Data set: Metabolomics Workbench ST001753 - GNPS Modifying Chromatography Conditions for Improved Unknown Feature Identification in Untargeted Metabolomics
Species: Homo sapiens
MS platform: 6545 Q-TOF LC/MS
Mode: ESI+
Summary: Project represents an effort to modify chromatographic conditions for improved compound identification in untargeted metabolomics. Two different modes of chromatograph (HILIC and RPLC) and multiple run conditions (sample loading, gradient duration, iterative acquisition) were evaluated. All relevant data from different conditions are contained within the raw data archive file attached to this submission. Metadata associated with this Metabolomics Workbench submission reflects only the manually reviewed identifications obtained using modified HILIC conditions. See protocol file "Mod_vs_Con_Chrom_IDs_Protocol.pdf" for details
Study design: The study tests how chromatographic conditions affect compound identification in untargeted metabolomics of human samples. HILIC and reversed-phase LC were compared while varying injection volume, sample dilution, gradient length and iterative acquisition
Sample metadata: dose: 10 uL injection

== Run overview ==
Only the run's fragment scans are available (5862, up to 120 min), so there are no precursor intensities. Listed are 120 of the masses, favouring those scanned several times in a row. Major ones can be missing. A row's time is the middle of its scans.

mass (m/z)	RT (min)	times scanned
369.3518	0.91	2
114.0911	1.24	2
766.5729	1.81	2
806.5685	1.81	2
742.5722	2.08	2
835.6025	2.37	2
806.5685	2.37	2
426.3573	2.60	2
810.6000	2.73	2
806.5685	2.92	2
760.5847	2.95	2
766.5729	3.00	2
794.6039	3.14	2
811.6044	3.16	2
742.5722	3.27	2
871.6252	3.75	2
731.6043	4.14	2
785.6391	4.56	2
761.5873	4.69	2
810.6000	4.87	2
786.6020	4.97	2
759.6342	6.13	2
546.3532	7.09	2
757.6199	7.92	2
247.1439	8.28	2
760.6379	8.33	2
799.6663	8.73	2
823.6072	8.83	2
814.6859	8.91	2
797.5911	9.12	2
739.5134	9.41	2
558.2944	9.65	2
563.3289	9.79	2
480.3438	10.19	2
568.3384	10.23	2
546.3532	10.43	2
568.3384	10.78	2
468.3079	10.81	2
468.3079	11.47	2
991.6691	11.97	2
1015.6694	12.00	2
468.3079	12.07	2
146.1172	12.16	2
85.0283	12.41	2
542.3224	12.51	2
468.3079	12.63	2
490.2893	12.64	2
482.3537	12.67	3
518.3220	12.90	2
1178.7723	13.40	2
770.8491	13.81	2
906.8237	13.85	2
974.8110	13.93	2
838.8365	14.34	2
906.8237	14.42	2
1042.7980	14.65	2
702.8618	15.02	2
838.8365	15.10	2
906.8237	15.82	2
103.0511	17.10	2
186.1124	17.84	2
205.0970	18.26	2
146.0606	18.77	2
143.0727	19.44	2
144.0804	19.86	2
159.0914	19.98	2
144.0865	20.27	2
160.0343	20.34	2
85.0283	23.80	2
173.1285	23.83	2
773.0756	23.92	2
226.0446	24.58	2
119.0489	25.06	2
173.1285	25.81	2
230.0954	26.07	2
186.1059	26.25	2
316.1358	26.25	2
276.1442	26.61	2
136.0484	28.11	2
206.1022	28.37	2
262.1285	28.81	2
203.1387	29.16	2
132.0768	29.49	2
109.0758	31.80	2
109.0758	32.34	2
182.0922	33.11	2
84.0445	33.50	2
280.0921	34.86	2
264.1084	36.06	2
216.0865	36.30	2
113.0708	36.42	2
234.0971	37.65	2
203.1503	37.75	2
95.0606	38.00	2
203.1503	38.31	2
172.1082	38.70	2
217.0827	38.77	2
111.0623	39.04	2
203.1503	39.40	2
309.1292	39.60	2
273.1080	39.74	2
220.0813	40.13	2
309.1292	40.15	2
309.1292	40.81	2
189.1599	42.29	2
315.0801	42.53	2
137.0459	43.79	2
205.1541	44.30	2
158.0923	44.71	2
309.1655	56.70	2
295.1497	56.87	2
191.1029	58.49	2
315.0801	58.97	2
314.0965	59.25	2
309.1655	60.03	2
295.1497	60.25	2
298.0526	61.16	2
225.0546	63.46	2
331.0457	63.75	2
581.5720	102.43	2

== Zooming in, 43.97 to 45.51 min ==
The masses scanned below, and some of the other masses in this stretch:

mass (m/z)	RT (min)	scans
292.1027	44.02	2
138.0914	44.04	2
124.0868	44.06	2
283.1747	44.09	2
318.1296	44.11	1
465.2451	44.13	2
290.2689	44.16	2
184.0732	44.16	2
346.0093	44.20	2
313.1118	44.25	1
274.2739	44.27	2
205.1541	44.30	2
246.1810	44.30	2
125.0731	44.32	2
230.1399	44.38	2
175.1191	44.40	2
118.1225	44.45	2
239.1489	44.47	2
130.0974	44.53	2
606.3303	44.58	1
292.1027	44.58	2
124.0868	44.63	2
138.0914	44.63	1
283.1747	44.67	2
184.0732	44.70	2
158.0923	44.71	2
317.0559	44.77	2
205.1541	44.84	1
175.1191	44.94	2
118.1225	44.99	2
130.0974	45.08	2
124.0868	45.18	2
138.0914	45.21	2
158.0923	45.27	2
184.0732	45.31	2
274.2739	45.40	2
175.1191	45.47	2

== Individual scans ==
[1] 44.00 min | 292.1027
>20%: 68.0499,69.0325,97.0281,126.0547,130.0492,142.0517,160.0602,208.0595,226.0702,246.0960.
Composition C11H18NO8+; not identified further. (p = 1.00). Likely class: Carboxylic acids and derivatives.
Annotated peaks: 246.0960 C10H16NO6+; 226.0702 C10H12NO5+; 208.0595 C10H10NO4+; 160.0602 C6H10NO4+; 130.0492 C5H8NO3+; 126.0547 C6H8NO2+; 97.0281 C5H5O2+; 69.0325 C4H5O+; 68.0499 C4H6N+

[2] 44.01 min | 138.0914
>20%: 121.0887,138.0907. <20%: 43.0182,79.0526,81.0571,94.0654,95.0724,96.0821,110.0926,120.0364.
Likely formula C8H11NO ([M+H]+, ion C8H12NO+). This scan alone may not settle the call. (p = 0.83).
Possible structures (probability): 1-hydroxy-2,4,6-trimethylpyridin-1-ium, Cc1cc(C)[n+](O)c(C)c1 as [M]+, p=9%; 1-hydroxy-3,4,5-trimethylpyridin-1-ium, Cc1c[n+](O)cc(C)c1C as [M]+, p=4%; N,3-dimethylbenzeneamine oxide, Cc1cccc([NH+](C)[O-])c1 as [M+H]+, p=3%; N,4-dimethylbenzeneamine oxide, Cc1ccc([NH+](C)[O-])cc1 as [M+H]+, p=3%; none of these, p=81%
Annotated peaks: 138.0907 C8H12NO+ precursor; 121.0887 C8H11N+•; 94.0654 C6H8N+; 43.0182 C2H3O+

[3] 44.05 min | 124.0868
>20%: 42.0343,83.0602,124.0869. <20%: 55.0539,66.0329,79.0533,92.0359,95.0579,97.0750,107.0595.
Composition C6H10N3+; not identified further. (p = 1.00).
Annotated peaks: 124.0869 C6H10N3+ precursor; 107.0595 C6H7N2+; 97.0750 C5H9N2+; 83.0602 C4H7N2+; 66.0329 C4H4N+; 55.0539 C4H7+; 42.0343 C2H4N+

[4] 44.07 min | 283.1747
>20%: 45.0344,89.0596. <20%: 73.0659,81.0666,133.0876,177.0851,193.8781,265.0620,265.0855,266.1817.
Best ion formula, uncertain: C12H27O7+. This scan alone may not settle the call.

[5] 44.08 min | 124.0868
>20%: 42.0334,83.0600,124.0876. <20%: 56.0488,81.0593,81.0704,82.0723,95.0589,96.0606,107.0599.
Composition C6H10N3+; not identified further. (p = 1.00).
Annotated peaks: 124.0876 C6H10N3+ precursor; 107.0599 C6H7N2+; 83.0600 C4H7N2+; 56.0488 C3H6N+; 42.0334 C2H4N+

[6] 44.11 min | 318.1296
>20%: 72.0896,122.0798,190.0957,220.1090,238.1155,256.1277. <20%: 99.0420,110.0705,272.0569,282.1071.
Best ion formula, uncertain: C12H20N3O7+. Another ion of the same compound would help confirm this.

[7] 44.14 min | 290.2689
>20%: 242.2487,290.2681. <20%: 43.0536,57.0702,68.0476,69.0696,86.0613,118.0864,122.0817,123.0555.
Composition C16H36NO3+; not identified further. (p = 0.98).
Possible structures (probability): 2-[2-hydroxyethyl(3-nonoxypropyl)amino]ethanol, CCCCCCCCCOCCCN(CCO)CCO as [M+H]+, p=14%; hydroxyhexadecanoate, CCCCCCCCCCCCCCC(O)C(=O)O as [M+NH4]+, p=3%; N,N-bis(2-hydroxyethyl)dodecan-1-amine oxide, CCCCCCCCCCCC[N+]([O-])(CCO)CCO as [M+H]+, p=3%; none of these, p=80%
Annotated peaks: 290.2681 C16H36NO3+ precursor; 242.2487 C15H32NO+; 122.0817 C4H12NO3+; 118.0864 C5H12NO2+; 69.0696 C5H9+; 57.0702 C4H9+; 43.0536 C3H7+

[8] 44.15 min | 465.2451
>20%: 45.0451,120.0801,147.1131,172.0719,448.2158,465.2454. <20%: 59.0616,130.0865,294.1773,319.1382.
Best ion formula, uncertain: C21H33N6O6+. (p = 0.58).
Annotated peaks: 465.2454 C21H33N6O6+ precursor; 319.1382 C15H19N4O4+; 294.1773 C10H24N5O5+; 172.0719 C6H10N3O3+; 147.1131 C6H15N2O2+; 130.0865 C6H12NO2+; 120.0801 C8H10N+

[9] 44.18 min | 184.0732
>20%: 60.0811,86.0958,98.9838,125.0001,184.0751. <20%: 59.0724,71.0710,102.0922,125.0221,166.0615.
Composition C5H15NO4P+; not identified further. May be an in-source fragment. (p = 0.91).
Annotated peaks: 184.0751 C5H15NO4P+ precursor; 125.0001 C2H6O4P+; 98.9838 H4O4P+; 86.0958 C5H12N+; 60.0811 C3H10N+

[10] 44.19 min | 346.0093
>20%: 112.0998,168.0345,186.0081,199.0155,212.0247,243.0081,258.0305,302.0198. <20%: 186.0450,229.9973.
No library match. No formula scored well. Neutral losses: CO2 to 302.0198.

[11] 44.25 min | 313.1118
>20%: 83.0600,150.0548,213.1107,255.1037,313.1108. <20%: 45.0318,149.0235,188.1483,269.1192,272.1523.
Best ion formula, uncertain: C10H18N4NaO6+. This scan alone may not settle the call.

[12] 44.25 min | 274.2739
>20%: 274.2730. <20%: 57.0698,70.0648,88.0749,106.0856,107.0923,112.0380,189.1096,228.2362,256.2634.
[M+H]+ of C16H35NO2; a weak lead is Lauryldiethanolamine, CCCCCCCCCCCCN(CCO)CCO or something close to it. (p = 0.58).
Annotated peaks: 274.2730 C16H36NO2+ precursor; 256.2634 C16H34NO+; 106.0856 C4H12NO2+; 88.0749 C4H10NO+; 70.0648 C4H8N+; 57.0698 C4H9+

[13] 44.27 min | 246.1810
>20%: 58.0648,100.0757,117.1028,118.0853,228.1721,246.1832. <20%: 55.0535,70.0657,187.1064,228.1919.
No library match. No formula scored well. Neutral losses: C3H9N to 187.1064. Fragments with one fitting formula: 117.1028 C5H13N2O+, 100.0757 C5H10NO+, 70.0657 C4H8N+, 58.0648 C3H8N+, 55.0535 C4H7+. Commonly read as 70.0657 (proline immonium), though other structures fit.

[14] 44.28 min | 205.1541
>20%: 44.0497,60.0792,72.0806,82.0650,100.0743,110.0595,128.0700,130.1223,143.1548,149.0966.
Best ion formula, uncertain: C9H21N2O3+. (p = 0.51).
Annotated peaks: 143.1548 C8H19N2+; 130.1223 C7H16NO+; 128.0700 C6H10NO2+; 110.0595 C6H8NO+; 82.0650 C5H8N+; 72.0806 C4H10N+; 44.0497 C2H6N+

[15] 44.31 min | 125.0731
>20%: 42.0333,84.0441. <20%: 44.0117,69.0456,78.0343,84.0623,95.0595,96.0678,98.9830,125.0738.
Composition C6H9N2O+; not identified further. (p = 0.91).
Annotated peaks: 95.0595 C5H7N2+; 84.0441 C4H6NO+; 78.0343 C5H4N+; 69.0456 C3H5N2+; 42.0333 C2H4N+

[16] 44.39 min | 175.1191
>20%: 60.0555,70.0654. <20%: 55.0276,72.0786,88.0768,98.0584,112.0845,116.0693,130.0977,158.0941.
C6H14N4O2, seen as [M+H]+. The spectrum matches Arginine, N=C(N)NCCCC(N)C(=O)O (MSI level 2). (Carboxylic acids and derivatives).
Annotated peaks: 130.0977 C5H12N3O+; 70.0654 C4H8N+

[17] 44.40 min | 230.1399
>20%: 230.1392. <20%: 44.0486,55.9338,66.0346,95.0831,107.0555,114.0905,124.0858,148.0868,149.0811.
Composition C12H16N5+; not identified further. (p = 0.92). Likely class: Diazines. This scan alone may not settle the call.
Annotated peaks: 230.1392 C12H16N5+ precursor; 149.0811 C7H9N4+; 148.0868 C8H10N3+; 124.0858 C6H10N3+; 66.0346 C4H4N+; 44.0486 C2H6N+

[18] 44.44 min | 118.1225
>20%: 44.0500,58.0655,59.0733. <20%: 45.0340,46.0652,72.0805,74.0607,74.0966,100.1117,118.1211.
Composition C6H16NO+; not identified further. (p = 1.00). Likely class: Organonitrogen compounds.
Annotated peaks: 118.1211 C6H16NO+ precursor; 100.1117 C6H14N+; 74.0966 C4H12N+; 72.0805 C4H10N+; 58.0655 C3H8N+; 45.0340 C2H5O+; 44.0500 C2H6N+

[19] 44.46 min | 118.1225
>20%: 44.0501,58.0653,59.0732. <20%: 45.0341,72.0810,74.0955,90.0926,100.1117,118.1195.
Composition C6H16NO+; not identified further. (p = 1.00). Likely class: Organonitrogen compounds.
Annotated peaks: 100.1117 C6H14N+; 74.0955 C4H12N+; 72.0810 C4H10N+; 58.0653 C3H8N+; 45.0341 C2H5O+; 44.0501 C2H6N+

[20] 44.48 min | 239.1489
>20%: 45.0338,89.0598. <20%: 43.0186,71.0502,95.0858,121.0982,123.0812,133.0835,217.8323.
[M+H]+ of C10H22O6; best candidate, uncertain: pentaethylene glycol, OCCOCCOCCOCCOCCO. (p = 0.51).
Possible structures for C10H22O6 [M+H]+ (probability): pentaethylene glycol, OCCOCCOCCOCCOCCO, p=51%; none of these, p=49%
Annotated peaks: 95.0858 C7H11+; 89.0598 C4H9O2+; 45.0338 C2H5O+; 43.0186 C2H3O+

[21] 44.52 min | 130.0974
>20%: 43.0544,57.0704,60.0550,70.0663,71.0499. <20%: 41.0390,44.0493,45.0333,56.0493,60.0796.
Likely formula C5H11N3O ([M+H]+, ion C5H12N3O+). (p = 0.91).
Possible structures (probability): 4-guanidinobutanal, N=C(N)NCCCC=O as [M+H]+, p=34%; 1-(diaminomethylidene)pyrrolidin-1-ium-2-ol, NC(N)=[N+]1CCCC1O as [M+H]+, p=11%; none of these, p=55%
Annotated peaks: 71.0499 C4H7O+; 57.0704 C4H9+; 56.0493 C3H6N+; 45.0333 C2H5O+; 44.0493 C2H6N+; 43.0544 C3H7+; 41.0390 C3H5+

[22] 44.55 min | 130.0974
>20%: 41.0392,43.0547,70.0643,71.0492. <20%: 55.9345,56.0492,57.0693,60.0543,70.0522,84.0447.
Likely formula C5H11N3O ([M+H]+, ion C5H12N3O+). (p = 0.93).
Possible structures (probability): 4-guanidinobutanal, N=C(N)NCCCC=O as [M+H]+, p=34%; 1-(diaminomethylidene)pyrrolidin-1-ium-2-ol, NC(N)=[N+]1CCCC1O as [M+H]+, p=11%; none of these, p=55%
Annotated peaks: 84.0447 C4H6NO+; 71.0492 C4H7O+; 70.0643 C4H8N+; 57.0693 C4H9+; 56.0492 C3H6N+; 43.0547 C3H7+; 41.0392 C3H5+

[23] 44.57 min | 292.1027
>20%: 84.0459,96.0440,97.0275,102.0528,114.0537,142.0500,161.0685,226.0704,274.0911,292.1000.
Composition C11H18NO8+; not identified further. (p = 1.00). Likely class: Carboxylic acids and derivatives.
Annotated peaks: 292.1000 C11H18NO8+ precursor; 274.0911 C11H16NO7+; 226.0704 C10H12NO5+; 142.0500 C6H8NO3+; 97.0275 C5H5O2+; 96.0440 C5H6NO+

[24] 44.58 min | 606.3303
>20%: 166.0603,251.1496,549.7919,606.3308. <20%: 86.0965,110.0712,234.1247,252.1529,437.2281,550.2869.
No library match. No formula scored well. Fragments with one fitting formula: 110.0712 C5H8N3+, 86.0965 C5H12N+. Commonly read as 110.0712 (histidine immonium), though other structures fit.

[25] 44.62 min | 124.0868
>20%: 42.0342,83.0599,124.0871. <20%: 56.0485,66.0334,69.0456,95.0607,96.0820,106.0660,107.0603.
Composition C6H10N3+; not identified further. (p = 1.00).
Annotated peaks: 124.0871 C6H10N3+ precursor; 107.0603 C6H7N2+; 95.0607 C5H7N2+; 83.0599 C4H7N2+; 42.0342 C2H4N+

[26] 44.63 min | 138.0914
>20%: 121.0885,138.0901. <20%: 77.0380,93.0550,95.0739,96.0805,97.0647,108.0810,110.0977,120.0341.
Composition C8H12NO+; not identified further. (p = 1.00).
Possible structures (probability): 2,4,6-Trimethylpyridine 1-oxide, Cc1cc(C)[n+]([O-])c(C)c1 as [M+H]+, p=7%; 1-hydroxy-2,4,5-trimethylpyridin-1-ium, Cc1cc(C)[n+](O)cc1C as [M]+, p=4%; 1-hydroxy-2,3,6-trimethylpyridin-1-ium, Cc1ccc(C)[n+](O)c1C as [M]+, p=4%; none of these, p=85%
Annotated peaks: 138.0901 C8H12NO+ precursor; 121.0885 C8H11N+•; 108.0810 C7H10N+; 97.0647 C6H9O+; 96.0805 C6H10N+; 77.0380 C6H5+

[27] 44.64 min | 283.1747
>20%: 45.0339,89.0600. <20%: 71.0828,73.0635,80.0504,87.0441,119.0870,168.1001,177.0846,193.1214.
[M+H]+ of C12H26O7, probably Hexaethylene glycol, OCCOCCOCCOCCOCCOCCO. (p = 0.81). Likely class: Organooxygen compounds. This scan alone may not settle the call.
Possible structures for C12H26O7 [M+H]+ (probability): Hexaethylene glycol, OCCOCCOCCOCCOCCOCCO, p=81%; none of these, p=19%
Annotated peaks: 193.1214 C12H17O2+; 89.0600 C4H9O2+ (*CCOCCO); 87.0441 C4H7O2+; 45.0339 C2H5O+

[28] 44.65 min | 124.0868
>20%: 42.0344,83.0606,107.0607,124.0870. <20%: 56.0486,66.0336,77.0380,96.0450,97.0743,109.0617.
Level 3: related to the [M+H]+ ion of 2,3,5-Trimethylpyrazine, Cc1cnc(C)c(C)n1, with +N -CH (+0.9952 Da). Likely C6H9N3, observed as [M+H]+. The scaffold is a hypothesis.
Annotated peaks: 124.0870 C6H10N3+ precursor; 107.0607 C6H7N2+; 83.0606 C4H7N2+; 66.0336 C4H4N+; 56.0486 C3H6N+; 42.0344 C2H4N+

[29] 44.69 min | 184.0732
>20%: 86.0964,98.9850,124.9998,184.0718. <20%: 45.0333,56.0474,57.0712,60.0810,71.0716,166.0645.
Composition C5H15NO4P+; not identified further. (p = 1.00).
Annotated peaks: 184.0718 C5H15NO4P+ precursor; 124.9998 C2H6O4P+; 98.9850 H4O4P+; 86.0964 C5H12N+; 60.0810 C3H10N+; 45.0333 C2H5O+

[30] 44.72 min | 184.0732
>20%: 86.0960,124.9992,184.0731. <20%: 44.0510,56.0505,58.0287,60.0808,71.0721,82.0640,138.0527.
Composition C5H15NO4P+; not identified further. (p = 1.00).
Annotated peaks: 184.0731 C5H15NO4P+ precursor; 124.9992 C2H6O4P+; 86.0960 C5H12N+; 60.0808 C3H10N+; 58.0287 C2H4NO+

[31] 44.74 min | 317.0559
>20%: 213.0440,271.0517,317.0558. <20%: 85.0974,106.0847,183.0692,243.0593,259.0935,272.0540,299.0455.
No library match. Candidate ion formulas, none certain: C12H15Cl2N4O2+ 0.08.

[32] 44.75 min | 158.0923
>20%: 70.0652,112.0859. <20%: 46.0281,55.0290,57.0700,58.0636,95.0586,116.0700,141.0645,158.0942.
Likely formula C6H11N3O2 ([M+H]+, ion C6H12N3O2+). (p = 0.94). Likely class: Carboxylic acids and derivatives.
Possible structures for C6H11N3O2 [M+H]+ (probability): 2-amino-5-(cyanoamino)pentanoic acid, N#CNCCCC(N)C(=O)O, p=30%; NC1=NCCCC(C(=O)O)N1, p=23%; 2-amino-2-(propyliminomethylimino)acetic acid, CCCN=CN=C(N)C(=O)O, p=4%; none of these, p=43%
Annotated peaks: 116.0700 C5H10NO2+; 112.0859 C5H10N3+; 70.0652 C4H8N+; 55.0290 C2H3N2+; 46.0281 CH4NO+

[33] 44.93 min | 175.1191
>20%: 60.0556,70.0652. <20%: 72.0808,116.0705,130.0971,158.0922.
[M+H]+, C6H14N4O2, N=C(N)NCCCC(N)C(=O)O, Arginine [level 2]. Compound class: Organic acids and derivatives > Carboxylic acids and derivatives.
Annotated peaks: 158.0922 C6H12N3O2+; 130.0971 C5H12N3O+; 116.0705 C5H10NO2+ (*CCCC(N)C(=O)O); 72.0808 C4H10N+; 70.0652 C4H8N+

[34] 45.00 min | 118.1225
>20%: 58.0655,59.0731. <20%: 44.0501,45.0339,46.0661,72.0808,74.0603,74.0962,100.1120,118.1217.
Composition C6H16NO+; not identified further. (p = 1.00). Likely class: Organonitrogen compounds.
Annotated peaks: 118.1217 C6H16NO+ precursor; 100.1120 C6H14N+; 74.0962 C4H12N+; 72.0808 C4H10N+; 58.0655 C3H8N+; 45.0339 C2H5O+; 44.0501 C2H6N+

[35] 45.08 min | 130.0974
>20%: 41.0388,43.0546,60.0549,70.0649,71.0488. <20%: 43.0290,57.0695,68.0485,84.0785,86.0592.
Likely formula C5H11N3O ([M+H]+, ion C5H12N3O+). (p = 0.93).
Possible structures (probability): 4-guanidinobutanal, N=C(N)NCCCC=O as [M+H]+, p=34%; 1-(diaminomethylidene)pyrrolidin-1-ium-2-ol, NC(N)=[N+]1CCCC1O as [M+H]+, p=11%; none of these, p=55%
Annotated peaks: 71.0488 C4H7O+; 70.0649 C4H8N+; 57.0695 C4H9+; 43.0546 C3H7+; 41.0388 C3H5+

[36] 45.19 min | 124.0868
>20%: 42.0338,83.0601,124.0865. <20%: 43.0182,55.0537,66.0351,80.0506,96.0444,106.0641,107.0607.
Composition C6H10N3+; not identified further. (p = 1.00).
Annotated peaks: 124.0865 C6H10N3+ precursor; 107.0607 C6H7N2+; 83.0601 C4H7N2+; 55.0537 C4H7+; 42.0338 C2H4N+

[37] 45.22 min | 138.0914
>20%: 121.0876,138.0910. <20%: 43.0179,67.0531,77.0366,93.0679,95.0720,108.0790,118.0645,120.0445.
Best ion formula, uncertain: C8H12NO+. May be an in-source fragment.

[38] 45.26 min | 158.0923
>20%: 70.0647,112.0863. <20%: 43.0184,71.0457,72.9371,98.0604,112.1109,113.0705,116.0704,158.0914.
Likely formula C6H11N3O2 ([M+H]+, ion C6H12N3O2+). (p = 0.96). Likely class: Carboxylic acids and derivatives.
Possible structures for C6H11N3O2 [M+H]+ (probability): 2-amino-5-(cyanoamino)pentanoic acid, N#CNCCCC(N)C(=O)O, p=30%; NC1=NCCCC(C(=O)O)N1, p=23%; 2-amino-2-(propyliminomethylimino)acetic acid, CCCN=CN=C(N)C(=O)O, p=4%; none of these, p=43%
Annotated peaks: 158.0914 C6H12N3O2+ precursor; 116.0704 C5H10NO2+; 112.0863 C5H10N3+; 70.0647 C4H8N+

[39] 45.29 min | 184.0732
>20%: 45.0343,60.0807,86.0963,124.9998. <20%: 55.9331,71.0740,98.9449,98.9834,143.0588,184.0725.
Composition C5H15NO4P+; not identified further. (p = 1.00).
Annotated peaks: 184.0725 C5H15NO4P+ precursor; 124.9998 C2H6O4P+; 98.9834 H4O4P+; 86.0963 C5H12N+; 60.0807 C3H10N+; 45.0343 C2H5O+

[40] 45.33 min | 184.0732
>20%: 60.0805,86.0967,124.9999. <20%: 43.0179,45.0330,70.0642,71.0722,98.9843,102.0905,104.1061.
Composition C5H15NO4P+; not identified further. (p = 1.00).
Annotated peaks: 124.9999 C2H6O4P+; 104.1061 C5H14NO+; 102.0905 C5H12NO+; 98.9843 H4O4P+; 86.0967 C5H12N+; 70.0642 C4H8N+; 60.0805 C3H10N+; 45.0330 C2H5O+; 43.0179 C2H3O+

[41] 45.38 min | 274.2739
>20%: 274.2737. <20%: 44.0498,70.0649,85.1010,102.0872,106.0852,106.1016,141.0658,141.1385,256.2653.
Composition C16H36NO2+; not identified further.

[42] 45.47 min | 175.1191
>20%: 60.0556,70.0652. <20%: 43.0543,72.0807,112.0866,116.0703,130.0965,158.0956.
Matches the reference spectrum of Arginine. Formula C6H14N4O2, ion [M+H]+, structure N=C(N)NCCCC(N)C(=O)O. Class: Carboxylic acids and derivatives.
Annotated peaks: 130.0965 C5H12N3O+; 116.0703 C5H10NO2+ (*CCCC(N)C(=O)O); 112.0866 C5H10N3+; 72.0807 C4H10N+; 70.0652 C4H8N+

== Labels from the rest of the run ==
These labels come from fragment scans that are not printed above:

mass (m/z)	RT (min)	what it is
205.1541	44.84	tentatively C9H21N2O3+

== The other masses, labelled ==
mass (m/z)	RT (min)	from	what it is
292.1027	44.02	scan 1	C11H18NO8+
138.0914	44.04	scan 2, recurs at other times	probably C8H11NO [M+H]+ (perhaps background, or a peak's tail)
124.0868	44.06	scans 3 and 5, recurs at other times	C6H10N3+ (perhaps background, or a peak's tail)
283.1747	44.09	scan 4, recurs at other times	tentatively C12H27O7+ (perhaps background, or a peak's tail)
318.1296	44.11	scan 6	tentatively C12H20N3O7+
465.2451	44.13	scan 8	tentatively C21H33N6O6+
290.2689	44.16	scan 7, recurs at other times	C16H36NO3+ (perhaps background, or a peak's tail)
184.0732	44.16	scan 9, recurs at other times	probably C5H15NO4P+ (perhaps background, or a peak's tail)
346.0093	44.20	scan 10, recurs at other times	unassigned (perhaps background, or a peak's tail)
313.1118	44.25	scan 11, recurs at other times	tentatively C10H18N4NaO6+ (perhaps background, or a peak's tail)
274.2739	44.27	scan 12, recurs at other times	tentatively Lauryldiethanolamine or an isomer, C16H35NO2 [M+H]+, usually a lab contaminant (perhaps background, or a peak's tail)
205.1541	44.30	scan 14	tentatively C9H21N2O3+
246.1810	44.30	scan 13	unassigned
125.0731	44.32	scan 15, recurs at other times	C6H9N2O+ (perhaps background, or a peak's tail)
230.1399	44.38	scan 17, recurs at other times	probably C12H16N5+ (perhaps background, or a peak's tail)
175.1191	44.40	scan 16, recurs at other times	putatively Arginine, C6H14N4O2 [M+H]+ (perhaps background, or a peak's tail)
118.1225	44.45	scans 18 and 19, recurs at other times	C6H16NO+ (perhaps background, or a peak's tail)
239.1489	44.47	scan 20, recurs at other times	tentatively pentaethylene glycol, C10H22O6 [M+H]+, usually a lab contaminant (perhaps background, or a peak's tail)
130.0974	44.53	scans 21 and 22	probably C5H11N3O [M+H]+
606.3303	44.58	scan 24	unassigned
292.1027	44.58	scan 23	C11H18NO8+
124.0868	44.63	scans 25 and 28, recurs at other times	probably C6H9N3 [M+H]+ (perhaps background, or a peak's tail)
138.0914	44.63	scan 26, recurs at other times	C8H12NO+ (perhaps background, or a peak's tail)
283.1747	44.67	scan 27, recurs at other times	likely Hexaethylene glycol, C12H26O7 [M+H]+, usually a lab contaminant (perhaps background, or a peak's tail)
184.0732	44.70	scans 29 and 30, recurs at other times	C5H15NO4P+ (perhaps background, or a peak's tail)
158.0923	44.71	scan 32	probably C6H11N3O2 [M+H]+
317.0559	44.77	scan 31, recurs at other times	unassigned (perhaps background, or a peak's tail)
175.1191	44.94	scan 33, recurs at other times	putatively Arginine, C6H14N4O2 [M+H]+ (perhaps background, or a peak's tail)
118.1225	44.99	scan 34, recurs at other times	C6H16NO+ (perhaps background, or a peak's tail)
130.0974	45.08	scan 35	probably C5H11N3O [M+H]+
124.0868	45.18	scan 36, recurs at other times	C6H10N3+ (perhaps background, or a peak's tail)
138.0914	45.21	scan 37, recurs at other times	tentatively C8H12NO+ (perhaps background, or a peak's tail)
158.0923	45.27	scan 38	probably C6H11N3O2 [M+H]+
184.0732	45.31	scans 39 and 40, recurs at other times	C5H15NO4P+ (perhaps background, or a peak's tail)
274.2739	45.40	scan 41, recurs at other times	probably C16H36NO2+ (perhaps background, or a peak's tail)
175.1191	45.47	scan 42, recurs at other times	putatively Arginine, C6H14N4O2 [M+H]+ (perhaps background, or a peak's tail)